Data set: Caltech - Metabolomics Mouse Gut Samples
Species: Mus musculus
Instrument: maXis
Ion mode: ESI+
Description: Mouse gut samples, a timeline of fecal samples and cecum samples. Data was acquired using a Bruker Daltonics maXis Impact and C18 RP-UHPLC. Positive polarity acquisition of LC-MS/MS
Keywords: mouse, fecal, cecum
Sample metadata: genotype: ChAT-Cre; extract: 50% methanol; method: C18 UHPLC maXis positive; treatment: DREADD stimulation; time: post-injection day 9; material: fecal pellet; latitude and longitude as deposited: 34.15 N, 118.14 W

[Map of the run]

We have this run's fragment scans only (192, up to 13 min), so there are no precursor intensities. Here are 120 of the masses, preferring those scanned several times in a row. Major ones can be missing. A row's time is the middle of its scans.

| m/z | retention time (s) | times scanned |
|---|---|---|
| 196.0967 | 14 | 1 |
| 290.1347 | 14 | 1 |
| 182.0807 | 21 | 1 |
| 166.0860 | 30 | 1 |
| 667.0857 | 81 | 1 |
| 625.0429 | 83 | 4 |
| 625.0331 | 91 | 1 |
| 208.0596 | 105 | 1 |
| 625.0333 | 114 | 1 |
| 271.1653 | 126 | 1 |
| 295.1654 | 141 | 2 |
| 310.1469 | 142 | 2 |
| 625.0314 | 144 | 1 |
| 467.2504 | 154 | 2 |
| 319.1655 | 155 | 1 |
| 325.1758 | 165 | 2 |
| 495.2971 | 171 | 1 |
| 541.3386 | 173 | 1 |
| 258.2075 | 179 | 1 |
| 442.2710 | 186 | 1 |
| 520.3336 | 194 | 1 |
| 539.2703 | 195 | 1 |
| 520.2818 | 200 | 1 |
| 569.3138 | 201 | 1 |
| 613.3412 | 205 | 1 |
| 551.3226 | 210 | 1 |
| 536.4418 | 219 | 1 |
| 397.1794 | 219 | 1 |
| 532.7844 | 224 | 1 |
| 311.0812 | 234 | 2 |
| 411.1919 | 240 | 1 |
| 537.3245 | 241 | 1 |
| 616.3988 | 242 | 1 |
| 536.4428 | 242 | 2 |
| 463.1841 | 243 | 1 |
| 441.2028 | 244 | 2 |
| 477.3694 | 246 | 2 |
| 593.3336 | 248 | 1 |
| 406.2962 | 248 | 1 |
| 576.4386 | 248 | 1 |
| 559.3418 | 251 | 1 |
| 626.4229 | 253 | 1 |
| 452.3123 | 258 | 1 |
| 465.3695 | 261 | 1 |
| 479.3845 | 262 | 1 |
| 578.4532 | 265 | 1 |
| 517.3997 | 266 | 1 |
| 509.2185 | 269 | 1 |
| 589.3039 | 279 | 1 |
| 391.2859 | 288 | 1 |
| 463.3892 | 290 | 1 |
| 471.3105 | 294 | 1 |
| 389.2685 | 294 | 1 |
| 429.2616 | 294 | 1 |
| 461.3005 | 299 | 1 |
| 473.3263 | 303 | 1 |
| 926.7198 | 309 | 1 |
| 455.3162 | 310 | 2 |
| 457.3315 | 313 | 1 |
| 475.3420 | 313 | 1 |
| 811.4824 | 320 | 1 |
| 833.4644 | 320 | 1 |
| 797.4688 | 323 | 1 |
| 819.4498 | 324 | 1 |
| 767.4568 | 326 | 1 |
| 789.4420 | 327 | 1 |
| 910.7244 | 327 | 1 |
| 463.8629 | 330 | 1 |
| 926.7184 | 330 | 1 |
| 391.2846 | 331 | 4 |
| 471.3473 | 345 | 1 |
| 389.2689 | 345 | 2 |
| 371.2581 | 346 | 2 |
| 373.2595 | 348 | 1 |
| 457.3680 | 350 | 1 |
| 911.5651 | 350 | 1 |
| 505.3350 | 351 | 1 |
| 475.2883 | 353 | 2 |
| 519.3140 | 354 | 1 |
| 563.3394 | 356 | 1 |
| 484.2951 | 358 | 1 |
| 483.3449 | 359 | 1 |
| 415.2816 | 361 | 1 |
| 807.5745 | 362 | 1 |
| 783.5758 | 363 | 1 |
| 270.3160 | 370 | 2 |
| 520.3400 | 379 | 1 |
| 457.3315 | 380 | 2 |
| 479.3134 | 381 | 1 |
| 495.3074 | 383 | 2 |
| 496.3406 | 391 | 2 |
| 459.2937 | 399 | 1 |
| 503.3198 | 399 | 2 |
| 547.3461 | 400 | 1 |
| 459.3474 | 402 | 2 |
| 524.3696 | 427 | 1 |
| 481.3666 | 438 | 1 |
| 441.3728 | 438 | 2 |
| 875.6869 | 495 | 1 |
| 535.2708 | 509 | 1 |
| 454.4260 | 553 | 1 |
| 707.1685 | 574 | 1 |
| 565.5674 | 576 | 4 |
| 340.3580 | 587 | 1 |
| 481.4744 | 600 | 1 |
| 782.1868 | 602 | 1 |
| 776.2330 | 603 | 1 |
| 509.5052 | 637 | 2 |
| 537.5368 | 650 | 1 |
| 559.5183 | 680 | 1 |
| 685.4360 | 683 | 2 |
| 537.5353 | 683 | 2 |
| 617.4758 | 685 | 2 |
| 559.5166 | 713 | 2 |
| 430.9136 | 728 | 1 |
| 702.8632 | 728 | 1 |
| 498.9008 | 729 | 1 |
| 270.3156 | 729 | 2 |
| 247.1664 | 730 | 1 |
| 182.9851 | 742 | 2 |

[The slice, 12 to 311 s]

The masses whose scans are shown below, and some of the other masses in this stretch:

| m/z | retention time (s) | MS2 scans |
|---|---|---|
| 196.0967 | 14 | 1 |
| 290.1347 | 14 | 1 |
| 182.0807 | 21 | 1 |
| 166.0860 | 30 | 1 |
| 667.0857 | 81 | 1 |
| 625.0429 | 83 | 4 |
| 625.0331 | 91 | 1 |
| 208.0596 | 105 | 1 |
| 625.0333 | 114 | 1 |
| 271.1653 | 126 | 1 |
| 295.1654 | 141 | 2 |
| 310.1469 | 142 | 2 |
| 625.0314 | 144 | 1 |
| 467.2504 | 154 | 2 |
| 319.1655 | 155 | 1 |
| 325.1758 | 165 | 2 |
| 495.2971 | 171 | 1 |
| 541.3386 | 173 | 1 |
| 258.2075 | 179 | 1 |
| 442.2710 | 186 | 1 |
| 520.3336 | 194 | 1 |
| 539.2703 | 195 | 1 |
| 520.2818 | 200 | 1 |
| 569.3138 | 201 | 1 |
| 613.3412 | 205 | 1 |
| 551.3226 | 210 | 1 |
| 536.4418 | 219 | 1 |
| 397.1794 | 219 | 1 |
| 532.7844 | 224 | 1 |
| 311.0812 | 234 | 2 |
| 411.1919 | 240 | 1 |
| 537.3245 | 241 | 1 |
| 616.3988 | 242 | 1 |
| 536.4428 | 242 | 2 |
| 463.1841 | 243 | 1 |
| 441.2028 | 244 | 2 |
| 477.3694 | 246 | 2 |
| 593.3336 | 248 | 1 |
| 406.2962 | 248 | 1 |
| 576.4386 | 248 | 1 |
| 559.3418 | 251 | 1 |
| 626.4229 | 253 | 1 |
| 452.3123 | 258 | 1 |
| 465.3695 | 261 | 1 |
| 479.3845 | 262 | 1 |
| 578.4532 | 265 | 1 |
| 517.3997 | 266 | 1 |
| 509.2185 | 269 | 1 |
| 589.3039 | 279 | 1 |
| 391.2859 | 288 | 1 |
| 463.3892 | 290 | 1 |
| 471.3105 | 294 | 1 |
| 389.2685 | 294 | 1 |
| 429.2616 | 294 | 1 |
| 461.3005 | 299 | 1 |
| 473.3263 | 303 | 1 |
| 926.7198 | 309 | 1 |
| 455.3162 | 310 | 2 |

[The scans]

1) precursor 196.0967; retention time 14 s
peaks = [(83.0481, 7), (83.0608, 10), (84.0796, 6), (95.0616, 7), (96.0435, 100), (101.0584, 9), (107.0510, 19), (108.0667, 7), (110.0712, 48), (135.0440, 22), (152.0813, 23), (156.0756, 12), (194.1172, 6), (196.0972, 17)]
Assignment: Ion C10H14NO3+, likely [M+H]+ of C10H13NO3; structure open.
Peak assignments: 83.0481 C5H7O+ (loss of C5H7NO2); 84.0796 C5H10N+ (loss of C5H4O3); 96.0435 C5H6NO+ (loss of C5H8O2); 101.0584 C5H9O2+ (loss of C5H5NO); 135.0440 C8H7O2+ (loss of C2H7NO); 196.0972 C10H14NO3+ (precursor)

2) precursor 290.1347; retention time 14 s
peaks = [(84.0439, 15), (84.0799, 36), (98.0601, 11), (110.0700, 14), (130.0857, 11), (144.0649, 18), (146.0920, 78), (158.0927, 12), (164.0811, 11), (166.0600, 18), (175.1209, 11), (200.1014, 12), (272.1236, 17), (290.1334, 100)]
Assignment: Best ion formula, uncertain: C11H20N3O6+.
Peak assignments: 84.0439 C4H6NO+; 84.0799 C5H10N+; 98.0601 C5H8NO+ (loss of C6H12N2O5); 110.0700 C5H8N3+ (loss of C6H12O6); 130.0857 C6H12NO2+ (loss of C5H8N2O4); 144.0649 C6H10NO3+ (loss of C5H10N2O3); 146.0920 C5H12N3O2+ (loss of C6H8O4); 158.0927 C6H12N3O2+ (loss of C5H8O4); 164.0811 C8H10N3O+; 200.1014 C8H14N3O3+ (loss of C3H6O3); 272.1236 C11H18N3O5+ (loss of H2O); 290.1334 C11H20N3O6+ (precursor)

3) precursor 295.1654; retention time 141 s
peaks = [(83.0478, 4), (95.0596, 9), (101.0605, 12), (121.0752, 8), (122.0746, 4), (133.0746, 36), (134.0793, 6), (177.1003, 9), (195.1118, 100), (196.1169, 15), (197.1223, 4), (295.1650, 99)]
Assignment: Best ion formula, uncertain: C15H23N2O4+. This scan alone may not settle the call.
Peak assignments: 95.0596 C5H7N2+; 121.0752 C7H9N2+ (loss of C8H14O4); 133.0746 C8H9N2+ (loss of C7H14O4); 195.1118 C10H15N2O2+ (loss of C5H8O2); 295.1650 C15H23N2O4+ (precursor)

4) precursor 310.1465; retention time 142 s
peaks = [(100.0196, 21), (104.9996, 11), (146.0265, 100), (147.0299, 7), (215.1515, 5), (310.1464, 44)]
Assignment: Best ion formula, uncertain: C16H24NO3S+.
Ranked candidates for C16H23NO3S [M+H]+: CCC(C)(C)c1ccc(OCC2NC(C(=O)O)CS2)cc1: 16%; Cc1ccc(C(C)(C)C)c(OCC2NC(C(=O)O)CS2)c1: 6%; not listed: 78%
Peak assignments: 104.9996 C3H5O2S+; 146.0265 C5H8NO2S+ (loss of C11H16O); 310.1464 C16H24NO3S+ (precursor)

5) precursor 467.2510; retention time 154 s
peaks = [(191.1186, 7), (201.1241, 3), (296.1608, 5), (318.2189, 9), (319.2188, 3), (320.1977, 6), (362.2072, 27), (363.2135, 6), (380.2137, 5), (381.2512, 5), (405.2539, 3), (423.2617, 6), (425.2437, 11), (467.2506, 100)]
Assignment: Best ion formula, uncertain: C22H35N4O7+. This scan alone may not settle the call.

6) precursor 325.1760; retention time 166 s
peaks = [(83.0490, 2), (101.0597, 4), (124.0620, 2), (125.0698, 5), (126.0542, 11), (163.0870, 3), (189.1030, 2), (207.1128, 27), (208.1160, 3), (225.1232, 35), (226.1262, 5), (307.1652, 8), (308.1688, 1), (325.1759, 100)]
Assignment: Best ion formula, uncertain: C16H25N2O5+. The call may need more than this one scan.
Peak assignments: 83.0490 C5H7O+; 101.0597 C5H9O2+; 125.0698 C6H9N2O+; 126.0542 C6H8NO2+ (loss of C10H17NO3); 163.0870 C9H11N2O+ (loss of C7H14O4); 207.1128 C11H15N2O2+ (loss of C5H10O3); 225.1232 C11H17N2O3+ (loss of C5H8O2); 307.1652 C16H23N2O4+ (loss of H2O); 325.1759 C16H25N2O5+ (precursor)

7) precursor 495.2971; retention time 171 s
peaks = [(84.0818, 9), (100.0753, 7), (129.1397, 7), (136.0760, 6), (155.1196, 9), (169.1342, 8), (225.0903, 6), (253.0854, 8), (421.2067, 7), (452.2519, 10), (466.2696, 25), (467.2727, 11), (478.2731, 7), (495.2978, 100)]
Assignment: Composition C28H39N4O4+; not identified further. This scan alone may not settle the call.

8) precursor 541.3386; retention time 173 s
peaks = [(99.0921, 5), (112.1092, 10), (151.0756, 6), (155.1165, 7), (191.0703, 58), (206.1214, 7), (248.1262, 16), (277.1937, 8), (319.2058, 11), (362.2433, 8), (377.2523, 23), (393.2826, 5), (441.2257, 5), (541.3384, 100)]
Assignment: Ion C30H45N4O5+, likely [M+H]+ of C30H44N4O5; structure open.
Peak assignments: 99.0921 C5H11N2+; 151.0756 C9H11O2+; 155.1165 C8H15N2O+; 191.0703 C11H11O3+; 248.1262 C12H16N4O2+•; 277.1937 C21H25+; 319.2058 C23H27O+; 362.2433 C20H32N3O3+ (loss of C10H13NO2); 377.2523 C20H33N4O3+ (loss of C10H12O2); 541.3384 C30H45N4O5+ (precursor)

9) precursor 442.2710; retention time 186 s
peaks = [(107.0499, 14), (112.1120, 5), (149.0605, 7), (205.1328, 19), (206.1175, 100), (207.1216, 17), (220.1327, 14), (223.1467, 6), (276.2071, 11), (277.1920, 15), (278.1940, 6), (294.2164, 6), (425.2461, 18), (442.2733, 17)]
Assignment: Ion C25H36N3O4+, likely [M+H]+ of C25H35N3O4; structure open.
Ranked candidates for C25H35N3O4 [M+H]+: NCCCCN(CCCNC(=O)CCc1ccc(O)cc1)C(=O)CCc1ccc(O)cc1 (in silico): 11%; O=C(CCc1ccc(O)cc1)NCCCCNCCCNC(=O)CCc1ccc(O)cc1 (in silico): 5%; not listed: 84%
Peak assignments: 112.1120 C7H14N+; 205.1328 C12H17N2O+; 206.1175 C12H16NO2+; 220.1327 C13H18NO2+; 223.1467 C17H19+; 294.2164 C16H28N3O2+ (loss of C9H8O2); 442.2733 C25H36N3O4+ (precursor)

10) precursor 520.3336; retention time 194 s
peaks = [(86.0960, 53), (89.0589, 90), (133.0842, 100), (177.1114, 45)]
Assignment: Composition C22H50NO12+; not identified further.
Peak assignments: 89.0589 C4H9O2+; 177.1114 C8H17O4+

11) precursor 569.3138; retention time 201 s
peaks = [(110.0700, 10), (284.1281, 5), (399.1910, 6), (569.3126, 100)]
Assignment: Composition C24H50NaO13+; not identified further. This ion alone may not settle the call.

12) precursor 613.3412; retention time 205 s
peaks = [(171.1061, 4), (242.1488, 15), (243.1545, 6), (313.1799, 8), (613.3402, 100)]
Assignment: [M+Na]+ of C26H54O14; best candidate, uncertain: HO-PEG13-OH, OCCOCCOCCOCCOCCOCCOCCOCCOCCOCCOCCOCCOCCO. This ion alone may not settle the call.
Peak assignments: 313.1799 C20H25O3+; 613.3402 C26H54NaO14+ (precursor)

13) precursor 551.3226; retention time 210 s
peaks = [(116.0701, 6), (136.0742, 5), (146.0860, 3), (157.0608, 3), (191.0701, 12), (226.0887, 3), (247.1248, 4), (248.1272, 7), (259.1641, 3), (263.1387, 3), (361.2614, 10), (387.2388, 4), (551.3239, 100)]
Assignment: Ion C31H43N4O5+, likely [M+H]+ of C31H42N4O5; structure open. This scan alone may not settle the call.
Ranked candidates for C31H42N4O5 [M+H]+: COc1ccc(C=CC(=O)N2CCCCN(C=O)CCCNC(c3ccccc3)CC(=O)NCCC2)cc1OC (in silico): 12%; not listed: 88%
Peak assignments: 116.0701 C5H10NO2+; 136.0742 C6H8N4+•; 157.0608 C6H9N2O3+; 191.0701 C11H11O3+; 248.1272 C14H18NO3+; 259.1641 C12H23N2O4+; 263.1387 C14H19N2O3+; 361.2614 C25H33N2+ (loss of C6H10N2O5); 387.2388 C21H31N4O3+ (loss of C10H12O2); 551.3239 C31H43N4O5+ (precursor)

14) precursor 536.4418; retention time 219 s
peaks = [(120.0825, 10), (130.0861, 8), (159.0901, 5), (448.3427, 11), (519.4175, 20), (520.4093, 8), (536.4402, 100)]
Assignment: Best ion formula, uncertain: C31H58N3O4+. This scan alone may not settle the call.

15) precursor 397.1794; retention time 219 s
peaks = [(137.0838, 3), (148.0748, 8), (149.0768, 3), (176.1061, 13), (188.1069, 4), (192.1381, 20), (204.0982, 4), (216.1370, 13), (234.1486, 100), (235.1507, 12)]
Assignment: Ion C19H29N2O5S+, likely [M+H]+ of C19H28N2O5S; structure open. Likely class: Carboxylic acids and derivatives.
Peak assignments: 148.0748 C9H10NO+; 176.1061 C11H14NO+; 188.1069 C12H14NO+; 192.1381 C12H18NO+; 216.1370 C14H18NO+ (loss of C5H11NO4S); 234.1486 C14H20NO2+ (loss of C5H9NO3S)

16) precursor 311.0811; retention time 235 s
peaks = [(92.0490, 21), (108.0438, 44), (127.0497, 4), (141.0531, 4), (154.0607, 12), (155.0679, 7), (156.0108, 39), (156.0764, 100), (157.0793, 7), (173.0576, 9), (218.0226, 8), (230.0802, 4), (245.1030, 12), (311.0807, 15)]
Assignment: Likely Sulfadimethoxine, COc1cc(NS(=O)(=O)c2ccc(N)cc2)nc(OC)n1 (C12H14N4O4S, [M+H]+).
Ranked candidates for C12H14N4O4S [M+H]+: Sulfadimethoxine, COc1cc(NS(=O)(=O)c2ccc(N)cc2)nc(OC)n1: 79%; sulphamoprine, COc1cc(OC)nc(NS(=O)(=O)c2ccc(N)cc2)n1: 9%; Sulfadoxine, COc1ncnc(NS(=O)(=O)c2ccc(N)cc2)c1OC: 5%; not listed: 7%
Peak assignments: 92.0490 C6H6N+ (*c1ccc(N)cc1); 108.0438 C6H6NO+; 154.0607 C6H8N3O2+ (*Nc1cc(OC)nc(OC)n1); 156.0108 C6H6NO2S+ (*S(=O)(=O)c1ccc(N)cc1); 156.0764 C6H10N3O2+ (*Nc1cc(OC)nc(OC)n1); 218.0226 C6H8N3O4S+ (*S(=O)(=O)Nc1cc(OC)nc(OC)n1); 245.1030 C12H13N4O2+ (loss of H2O2S); 311.0807 C12H15N4O4S+ (precursor)

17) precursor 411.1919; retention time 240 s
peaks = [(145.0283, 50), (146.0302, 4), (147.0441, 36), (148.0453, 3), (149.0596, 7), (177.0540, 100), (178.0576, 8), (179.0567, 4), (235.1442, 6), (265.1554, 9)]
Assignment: Likely COc1cc(C=CC(=O)NCCCCNC(=O)C=Cc2ccc(O)cc2)ccc1O (C23H26N2O5, [M+H]+).
Ranked candidates for C23H26N2O5 [M+H]+: COc1cc(C=CC(=O)NCCCCNC(=O)C=Cc2ccc(O)cc2)ccc1O: 71%; Coumaroyl feruloylputrescine, COc1cc(C=CC(=O)N(CCCCN)C(=O)C=Cc2ccc(O)cc2)ccc1O: 4%; not listed: 25%
Peak assignments: 145.0283 C9H5O2+; 147.0441 C9H7O2+ coumaroyl acylium; 149.0596 C9H9O2+; 177.0540 C10H9O3+ feruloyl acylium; 235.1442 C13H19N2O2+ (*NCCCCNC(=O)C=Cc1ccc(O)cc1)

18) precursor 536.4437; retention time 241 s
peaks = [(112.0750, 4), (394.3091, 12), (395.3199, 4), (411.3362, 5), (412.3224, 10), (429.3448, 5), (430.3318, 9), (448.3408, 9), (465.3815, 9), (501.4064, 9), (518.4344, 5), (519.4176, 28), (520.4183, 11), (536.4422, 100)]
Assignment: Ion C31H58N3O4+, likely [M+H]+ of C31H57N3O4; structure open.

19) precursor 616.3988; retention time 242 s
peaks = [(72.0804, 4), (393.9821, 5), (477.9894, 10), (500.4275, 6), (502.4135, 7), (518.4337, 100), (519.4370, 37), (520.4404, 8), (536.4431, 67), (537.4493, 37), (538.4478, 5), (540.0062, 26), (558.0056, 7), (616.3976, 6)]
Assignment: Ion C31H58N3O7S+, likely [M+H]+ of C31H57N3O7S; structure open.

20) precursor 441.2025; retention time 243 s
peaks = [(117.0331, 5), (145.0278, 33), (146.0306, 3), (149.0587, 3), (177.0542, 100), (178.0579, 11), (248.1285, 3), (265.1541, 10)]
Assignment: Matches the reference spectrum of Diferuloyl putrescine. Formula C24H28N2O6, ion [M+H]+, structure c1(C=CC(=O)NCCCCNC(=O)C=Cc2ccc(O)c(OC)c2)ccc(O)c(OC)c1.
Peak assignments: 117.0331 C8H5O+; 145.0278 C9H5O2+; 149.0587 C9H9O2+ (*C=Cc1ccc(O)c(OC)c1); 177.0542 C10H9O3+ feruloyl acylium; 265.1541 C14H21N2O3+ (*NCCCCNC(=O)C=Cc1ccc(O)c(OC)c1)

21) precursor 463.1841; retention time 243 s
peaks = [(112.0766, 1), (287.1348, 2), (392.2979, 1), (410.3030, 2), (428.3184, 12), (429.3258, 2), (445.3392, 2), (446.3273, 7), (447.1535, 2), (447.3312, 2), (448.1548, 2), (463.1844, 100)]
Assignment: Appears at about the same time as scan 20, and the two masses fit one molecule, C24H28N2O6, as [M+H]+ there and [M+Na]+ here. So this ion is probably C24H28N2NaO6+.

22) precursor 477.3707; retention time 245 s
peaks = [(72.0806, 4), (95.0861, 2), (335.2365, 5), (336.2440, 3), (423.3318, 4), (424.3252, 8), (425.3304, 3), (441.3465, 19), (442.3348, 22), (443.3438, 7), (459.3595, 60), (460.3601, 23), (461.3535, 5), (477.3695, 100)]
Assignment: Losses from the precursor: H2O to 459.3595. Small ions: 72.0806 C4H10N+.

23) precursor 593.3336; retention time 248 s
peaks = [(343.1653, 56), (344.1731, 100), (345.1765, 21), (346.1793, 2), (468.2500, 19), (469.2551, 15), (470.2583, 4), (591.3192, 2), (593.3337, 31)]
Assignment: Ion C33H45N4O6+, likely [M+H]+ of C33H44N4O6; structure open.
Ranked candidates for C33H44N4O6 [M+H]+: CCC1=C(C)C(Cc2[nH]c(C=C3N=C(CC4NC(=O)C(C)C4CC)C(C)=C3CCC(=O)O)c(CCC(=O)O)c2C)NC1=O (in silico): 16%; not listed: 84%
Peak assignments: 343.1653 C19H23N2O4+; 344.1731 C19H24N2O4+•; 468.2500 C31H34NO3+; 593.3337 C33H45N4O6+ (precursor)

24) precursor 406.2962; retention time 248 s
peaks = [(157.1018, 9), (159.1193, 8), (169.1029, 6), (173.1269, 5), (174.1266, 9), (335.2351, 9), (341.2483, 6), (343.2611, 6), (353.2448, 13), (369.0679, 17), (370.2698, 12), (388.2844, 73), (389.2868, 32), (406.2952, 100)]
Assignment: Composition C24H40NO4+; not identified further. This scan alone may not settle the call.
Ranked candidates: CC(CCC(=O)O)C1CCC2C3C(O)CC4CC(N)CCC4(C)C3CC(=O)C12C as [M+H]+: 6%; 3,12-Diketocholanic acid, CC(CCC(=O)O)C1CCC2C3CCC4CC(=O)CCC4(C)C3CC(=O)C12C as [M+NH4]+: 4%; CC(CCC(=O)O)C1(N)CCC2C3C(=O)CC4CC(O)CCC4(C)C3CCC21C as [M+H]+: 4%; not listed: 86%
Peak assignments: 174.1266 C12H16N+; 335.2351 C24H31O+; 343.2611 C23H35O2+ (loss of CH5NO2); 388.2844 C24H38NO3+ (loss of H2O); 406.2952 C24H40NO4+ (precursor)

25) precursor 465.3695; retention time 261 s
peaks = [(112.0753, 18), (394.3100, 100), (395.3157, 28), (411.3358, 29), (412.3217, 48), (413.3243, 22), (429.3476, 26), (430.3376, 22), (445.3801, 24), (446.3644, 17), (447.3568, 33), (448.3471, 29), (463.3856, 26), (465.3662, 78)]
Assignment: Losses from the precursor: H2O to 447.3568, 2 H2O to 429.3476, 3 H2O to 411.3358. Small ions: 112.0753 C6H10NO+.

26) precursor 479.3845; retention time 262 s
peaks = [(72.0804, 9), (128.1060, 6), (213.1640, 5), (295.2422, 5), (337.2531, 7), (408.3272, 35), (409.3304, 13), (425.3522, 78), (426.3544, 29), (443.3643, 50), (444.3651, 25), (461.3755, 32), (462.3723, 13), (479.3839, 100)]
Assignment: [M+H]+ of C28H50N2O4: Putrescine-CA, CC(CCC(=O)NCCCCN)C1CCC2C3C(O)CC4CC(O)CCC4(C)C3CC(O)C12C, or an isomer much like it.

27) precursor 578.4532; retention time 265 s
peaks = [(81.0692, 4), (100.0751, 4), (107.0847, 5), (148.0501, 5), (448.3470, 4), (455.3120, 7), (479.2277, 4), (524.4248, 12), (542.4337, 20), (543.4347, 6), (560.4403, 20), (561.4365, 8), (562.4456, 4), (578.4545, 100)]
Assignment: Losses from the precursor: H2O to 560.4403. Small ions: 107.0847 C8H11+, 100.0751 C5H10NO+, 81.0692 C6H9+.

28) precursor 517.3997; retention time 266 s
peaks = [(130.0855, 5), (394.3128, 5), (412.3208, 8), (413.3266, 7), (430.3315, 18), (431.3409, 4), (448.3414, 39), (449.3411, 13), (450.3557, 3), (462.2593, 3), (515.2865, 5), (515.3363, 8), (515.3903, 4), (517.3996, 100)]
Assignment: Ranked ion formulas (unconfirmed): C31H53N2O4+, score 0.80. If right, neutral C31H52N2O4, [M+H]+. If C31H53N2O4+: fragments: 450.3557 C27H48NO4+, 448.3414 C27H46NO4+, 431.3409 C30H43N2+, 430.3315 C27H44NO3+, 412.3208 C27H42NO2+, 130.0855 C6H12NO2+.

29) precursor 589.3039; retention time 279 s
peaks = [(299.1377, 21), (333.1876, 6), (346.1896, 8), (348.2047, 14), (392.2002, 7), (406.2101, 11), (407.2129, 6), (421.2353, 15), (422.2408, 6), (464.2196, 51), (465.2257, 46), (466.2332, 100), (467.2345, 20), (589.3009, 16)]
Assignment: Ion C33H41N4O6+, likely [M+H]+ of C33H40N4O6; structure open.
Ranked candidates for C33H40N4O6 [M+H]+: CC=C1C(=CC2=NC(=Cc3[nH]c(CC4NC(=O)C(CC)=C4C)c(C)c3CCC(=O)O)C(CCC(=O)O)=C2C)NC(=O)C1C (in silico): 13%; not listed: 87%
Peak assignments: 299.1377 C17H19N2O3+; 346.1896 C22H24N3O+; 348.2047 C22H26N3O+; 392.2002 C28H26NO+ (loss of C5H15N3O5); 406.2101 C24H28N3O3+ (loss of C9H13NO3); 421.2353 C27H33O4+ (loss of C6H8N4O2); 464.2196 C31H30NO3+; 465.2257 C28H33O6+ (loss of C5H8N4); 589.3009 C33H41N4O6+ (precursor)

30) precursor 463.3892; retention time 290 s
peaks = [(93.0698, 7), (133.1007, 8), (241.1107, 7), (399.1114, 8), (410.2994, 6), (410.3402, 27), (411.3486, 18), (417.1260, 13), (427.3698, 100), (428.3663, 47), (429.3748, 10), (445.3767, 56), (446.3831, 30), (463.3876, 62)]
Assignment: Losses from the precursor: H2O to 445.3767. Small ions: 133.1007 C10H13+, 93.0698 C7H9+.

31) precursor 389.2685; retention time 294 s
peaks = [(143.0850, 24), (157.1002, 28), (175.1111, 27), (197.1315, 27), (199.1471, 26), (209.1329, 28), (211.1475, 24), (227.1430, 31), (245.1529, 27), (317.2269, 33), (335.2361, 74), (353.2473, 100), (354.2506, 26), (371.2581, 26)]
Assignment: Likely 7-Ketodeoxycholic acid, CC(CCC(=O)O)C1CCC2C3C(=O)CC4CC(O)CCC4(C)C3CC(O)C12C (C24H38O5, [M+H-H2O]+).
Ranked candidates: 7-Ketodeoxycholic acid, CC(CCC(=O)O)C1CCC2C3C(=O)CC4CC(O)CCC4(C)C3CC(O)C12C as [M+H-H2O]+: 74%; 9(11),(5beta)-Cholenic acid-3alpha-ol-12-one, CC(CCC(=O)O)C1CCC2C3CCC4CC(O)CCC4(C)C3=CC(=O)C12C as [M+H]+: 4%; not listed: 22%
Peak assignments: 143.0850 C11H11+; 157.1002 C12H13+; 175.1111 C12H15O+; 197.1315 C15H17+ (loss of C9H20O4); 199.1471 C15H19+ (loss of C9H18O4); 211.1475 C16H19+ (loss of C8H18O4); 227.1430 C16H19O+ (loss of C8H18O3); 245.1529 C16H21O2+ (loss of C8H16O2); 335.2361 C24H31O+ (loss of 3 H2O); 353.2473 C24H33O2+ (loss of 2 H2O); 371.2581 C24H35O3+ (loss of H2O)

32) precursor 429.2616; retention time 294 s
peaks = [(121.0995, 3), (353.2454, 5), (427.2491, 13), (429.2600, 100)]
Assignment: Best ion formula, uncertain: C24H38NaO5+.

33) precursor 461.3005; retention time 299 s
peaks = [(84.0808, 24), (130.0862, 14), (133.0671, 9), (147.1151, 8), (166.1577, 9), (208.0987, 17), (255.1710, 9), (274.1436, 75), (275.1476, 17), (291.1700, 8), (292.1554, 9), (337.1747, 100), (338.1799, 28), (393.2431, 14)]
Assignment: Ion C26H41N2O5+, likely [M+H]+ of C26H40N2O5; structure open.
Peak assignments: 84.0808 C5H10N+; 130.0862 C6H12NO2+; 166.1577 C11H20N+; 208.0987 C14H12N2+•; 274.1436 C16H20NO3+ (loss of C10H21NO2); 291.1700 C16H23N2O3+ (loss of C10H18O2); 337.1747 C17H25N2O5+ (loss of C9H16)

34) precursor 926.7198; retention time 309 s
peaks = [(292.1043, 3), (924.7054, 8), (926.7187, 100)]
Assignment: Best ion formula, uncertain: C60H96NO6+. This scan alone may not settle the call.

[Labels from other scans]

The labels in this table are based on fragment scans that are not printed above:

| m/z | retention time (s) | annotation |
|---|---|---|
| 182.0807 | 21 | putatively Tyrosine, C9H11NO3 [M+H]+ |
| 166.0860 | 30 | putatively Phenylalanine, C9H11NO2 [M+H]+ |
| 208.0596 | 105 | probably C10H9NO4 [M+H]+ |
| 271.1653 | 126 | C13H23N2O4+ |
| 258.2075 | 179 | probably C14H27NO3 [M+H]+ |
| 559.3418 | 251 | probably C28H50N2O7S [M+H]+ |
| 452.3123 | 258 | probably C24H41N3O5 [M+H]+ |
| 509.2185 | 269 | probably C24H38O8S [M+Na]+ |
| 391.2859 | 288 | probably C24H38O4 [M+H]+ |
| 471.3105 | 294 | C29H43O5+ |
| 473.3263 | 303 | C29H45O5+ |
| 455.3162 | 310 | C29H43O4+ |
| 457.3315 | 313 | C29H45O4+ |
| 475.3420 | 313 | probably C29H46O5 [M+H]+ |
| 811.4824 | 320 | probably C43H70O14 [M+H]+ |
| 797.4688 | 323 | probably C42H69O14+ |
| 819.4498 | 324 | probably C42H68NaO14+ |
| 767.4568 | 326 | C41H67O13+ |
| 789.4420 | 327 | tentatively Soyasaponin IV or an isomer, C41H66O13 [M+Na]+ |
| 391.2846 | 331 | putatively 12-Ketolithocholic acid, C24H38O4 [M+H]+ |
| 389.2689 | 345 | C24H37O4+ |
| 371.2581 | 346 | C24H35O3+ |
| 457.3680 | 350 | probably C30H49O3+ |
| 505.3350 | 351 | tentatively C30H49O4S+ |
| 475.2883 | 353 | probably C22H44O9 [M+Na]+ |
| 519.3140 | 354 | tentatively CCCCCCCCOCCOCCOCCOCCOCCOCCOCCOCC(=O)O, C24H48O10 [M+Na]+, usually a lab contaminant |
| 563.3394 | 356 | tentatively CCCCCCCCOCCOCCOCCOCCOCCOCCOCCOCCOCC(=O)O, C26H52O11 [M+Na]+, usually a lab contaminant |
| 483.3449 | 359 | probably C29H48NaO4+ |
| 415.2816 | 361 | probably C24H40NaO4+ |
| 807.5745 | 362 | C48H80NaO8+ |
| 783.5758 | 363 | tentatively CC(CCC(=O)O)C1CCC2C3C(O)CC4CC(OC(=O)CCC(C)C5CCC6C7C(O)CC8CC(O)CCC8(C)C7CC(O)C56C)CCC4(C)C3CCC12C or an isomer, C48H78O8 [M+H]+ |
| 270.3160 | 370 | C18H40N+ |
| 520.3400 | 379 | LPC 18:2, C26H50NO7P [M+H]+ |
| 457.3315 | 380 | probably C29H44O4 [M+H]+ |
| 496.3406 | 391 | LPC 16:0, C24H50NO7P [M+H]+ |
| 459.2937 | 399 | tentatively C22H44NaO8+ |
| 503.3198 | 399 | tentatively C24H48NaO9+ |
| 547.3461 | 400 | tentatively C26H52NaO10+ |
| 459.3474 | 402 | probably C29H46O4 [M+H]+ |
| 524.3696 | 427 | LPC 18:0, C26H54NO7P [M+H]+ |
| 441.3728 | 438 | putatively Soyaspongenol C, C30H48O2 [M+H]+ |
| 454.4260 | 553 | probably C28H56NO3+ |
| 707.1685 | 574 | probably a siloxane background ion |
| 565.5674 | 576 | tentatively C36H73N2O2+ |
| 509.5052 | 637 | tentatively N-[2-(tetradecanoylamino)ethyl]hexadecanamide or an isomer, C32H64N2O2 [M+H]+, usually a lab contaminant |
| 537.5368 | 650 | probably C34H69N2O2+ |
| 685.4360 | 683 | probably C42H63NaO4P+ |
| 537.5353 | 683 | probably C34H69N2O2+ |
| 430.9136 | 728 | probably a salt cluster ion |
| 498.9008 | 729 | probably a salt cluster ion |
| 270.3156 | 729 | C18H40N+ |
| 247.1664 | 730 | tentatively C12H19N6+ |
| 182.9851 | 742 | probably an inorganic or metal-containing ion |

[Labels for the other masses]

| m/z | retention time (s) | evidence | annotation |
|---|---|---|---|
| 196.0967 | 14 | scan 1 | probably C10H13NO3 [M+H]+ |
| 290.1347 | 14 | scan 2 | tentatively C11H20N3O6+ |
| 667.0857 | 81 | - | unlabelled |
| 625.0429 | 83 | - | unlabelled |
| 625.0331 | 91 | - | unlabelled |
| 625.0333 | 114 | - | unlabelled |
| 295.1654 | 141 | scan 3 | tentatively C15H23N2O4+ |
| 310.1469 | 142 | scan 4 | tentatively C16H24NO3S+ |
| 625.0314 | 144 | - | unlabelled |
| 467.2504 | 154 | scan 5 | tentatively C22H35N4O7+ |
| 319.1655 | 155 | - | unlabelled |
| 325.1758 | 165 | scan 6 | tentatively C16H25N2O5+ |
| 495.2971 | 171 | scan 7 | probably C28H39N4O4+ |
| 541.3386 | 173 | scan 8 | probably C30H44N4O5 [M+H]+ |
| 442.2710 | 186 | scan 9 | probably C25H35N3O4 [M+H]+ |
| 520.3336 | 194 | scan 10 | C22H50NO12+ |
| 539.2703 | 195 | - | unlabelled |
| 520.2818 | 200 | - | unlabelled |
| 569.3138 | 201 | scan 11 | probably C24H50NaO13+ |
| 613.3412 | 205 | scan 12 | tentatively HO-PEG13-OH, C26H54O14 [M+Na]+, usually a lab contaminant |
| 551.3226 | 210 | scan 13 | probably C31H42N4O5 [M+H]+ |
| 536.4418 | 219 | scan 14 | tentatively C31H58N3O4+ |
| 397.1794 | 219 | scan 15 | probably C19H28N2O5S [M+H]+ |
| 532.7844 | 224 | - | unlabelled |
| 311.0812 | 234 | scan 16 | likely Sulfadimethoxine, C12H14N4O4S [M+H]+, often an added standard |
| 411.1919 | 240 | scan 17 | likely COc1cc(C=CC(=O)NCCCCNC(=O)C=Cc2ccc(O)cc2)ccc1O, C23H26N2O5 [M+H]+ |
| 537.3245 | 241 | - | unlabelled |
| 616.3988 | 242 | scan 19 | probably C31H57N3O7S [M+H]+ |
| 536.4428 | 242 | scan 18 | probably C31H57N3O4 [M+H]+ |
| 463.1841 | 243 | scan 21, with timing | probably [M+Na]+ of the molecule that gives 441.2028 (putatively Diferuloyl putrescine) |
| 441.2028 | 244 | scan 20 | putatively Diferuloyl putrescine, C24H28N2O6 [M+H]+ |
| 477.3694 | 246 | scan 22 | unlabelled |
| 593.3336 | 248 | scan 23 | probably C33H44N4O6 [M+H]+ |
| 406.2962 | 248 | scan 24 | probably C24H40NO4+ |
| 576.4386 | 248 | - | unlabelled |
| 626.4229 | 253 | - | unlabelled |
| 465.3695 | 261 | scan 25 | unlabelled |
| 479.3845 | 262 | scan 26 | likely Putrescine-CA or an isomer, C28H50N2O4 [M+H]+ |
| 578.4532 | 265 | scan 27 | unlabelled |
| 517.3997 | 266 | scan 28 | unlabelled |
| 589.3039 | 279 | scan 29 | probably C33H40N4O6 [M+H]+ |
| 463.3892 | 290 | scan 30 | unlabelled |
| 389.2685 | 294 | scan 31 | likely 7-Ketodeoxycholic acid, C24H38O5 [M+H-H2O]+ |
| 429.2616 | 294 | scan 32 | tentatively C24H38NaO5+ |
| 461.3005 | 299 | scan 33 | probably C26H40N2O5 [M+H]+ |
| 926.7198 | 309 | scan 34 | tentatively C60H96NO6+ |
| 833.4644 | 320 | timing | probably [M+Na]+ of the molecule that gives 811.4824 (C43H70O14) |
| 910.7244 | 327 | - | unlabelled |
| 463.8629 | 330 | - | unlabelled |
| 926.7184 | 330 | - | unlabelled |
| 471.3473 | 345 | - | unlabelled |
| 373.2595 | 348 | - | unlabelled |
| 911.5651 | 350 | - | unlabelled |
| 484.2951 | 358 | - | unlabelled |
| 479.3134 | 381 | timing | probably [M+Na]+ of the molecule that gives 457.3315 (C29H44O4) |
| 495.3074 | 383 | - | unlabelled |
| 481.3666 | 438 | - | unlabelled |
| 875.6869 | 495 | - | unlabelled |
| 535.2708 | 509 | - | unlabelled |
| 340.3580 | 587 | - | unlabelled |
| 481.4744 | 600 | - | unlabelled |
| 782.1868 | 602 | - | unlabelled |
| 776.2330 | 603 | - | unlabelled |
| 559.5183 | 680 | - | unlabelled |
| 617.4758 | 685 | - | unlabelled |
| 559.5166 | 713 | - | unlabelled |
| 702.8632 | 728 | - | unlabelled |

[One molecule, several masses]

- At 244 s, 2 masses probably come from one molecule, putatively Diferuloyl putrescine (C24H28N2O6): 441.2028 [M+H]+ and 463.1841 [M+Na]+.
- At 320 s, 2 masses probably come from one molecule, C43H70O14: 811.4824 [M+H]+ and 833.4644 [M+Na]+.
- At 380 s, 2 masses probably come from one molecule, C29H44O4: 457.3315 [M+H]+ and 479.3134 [M+Na]+.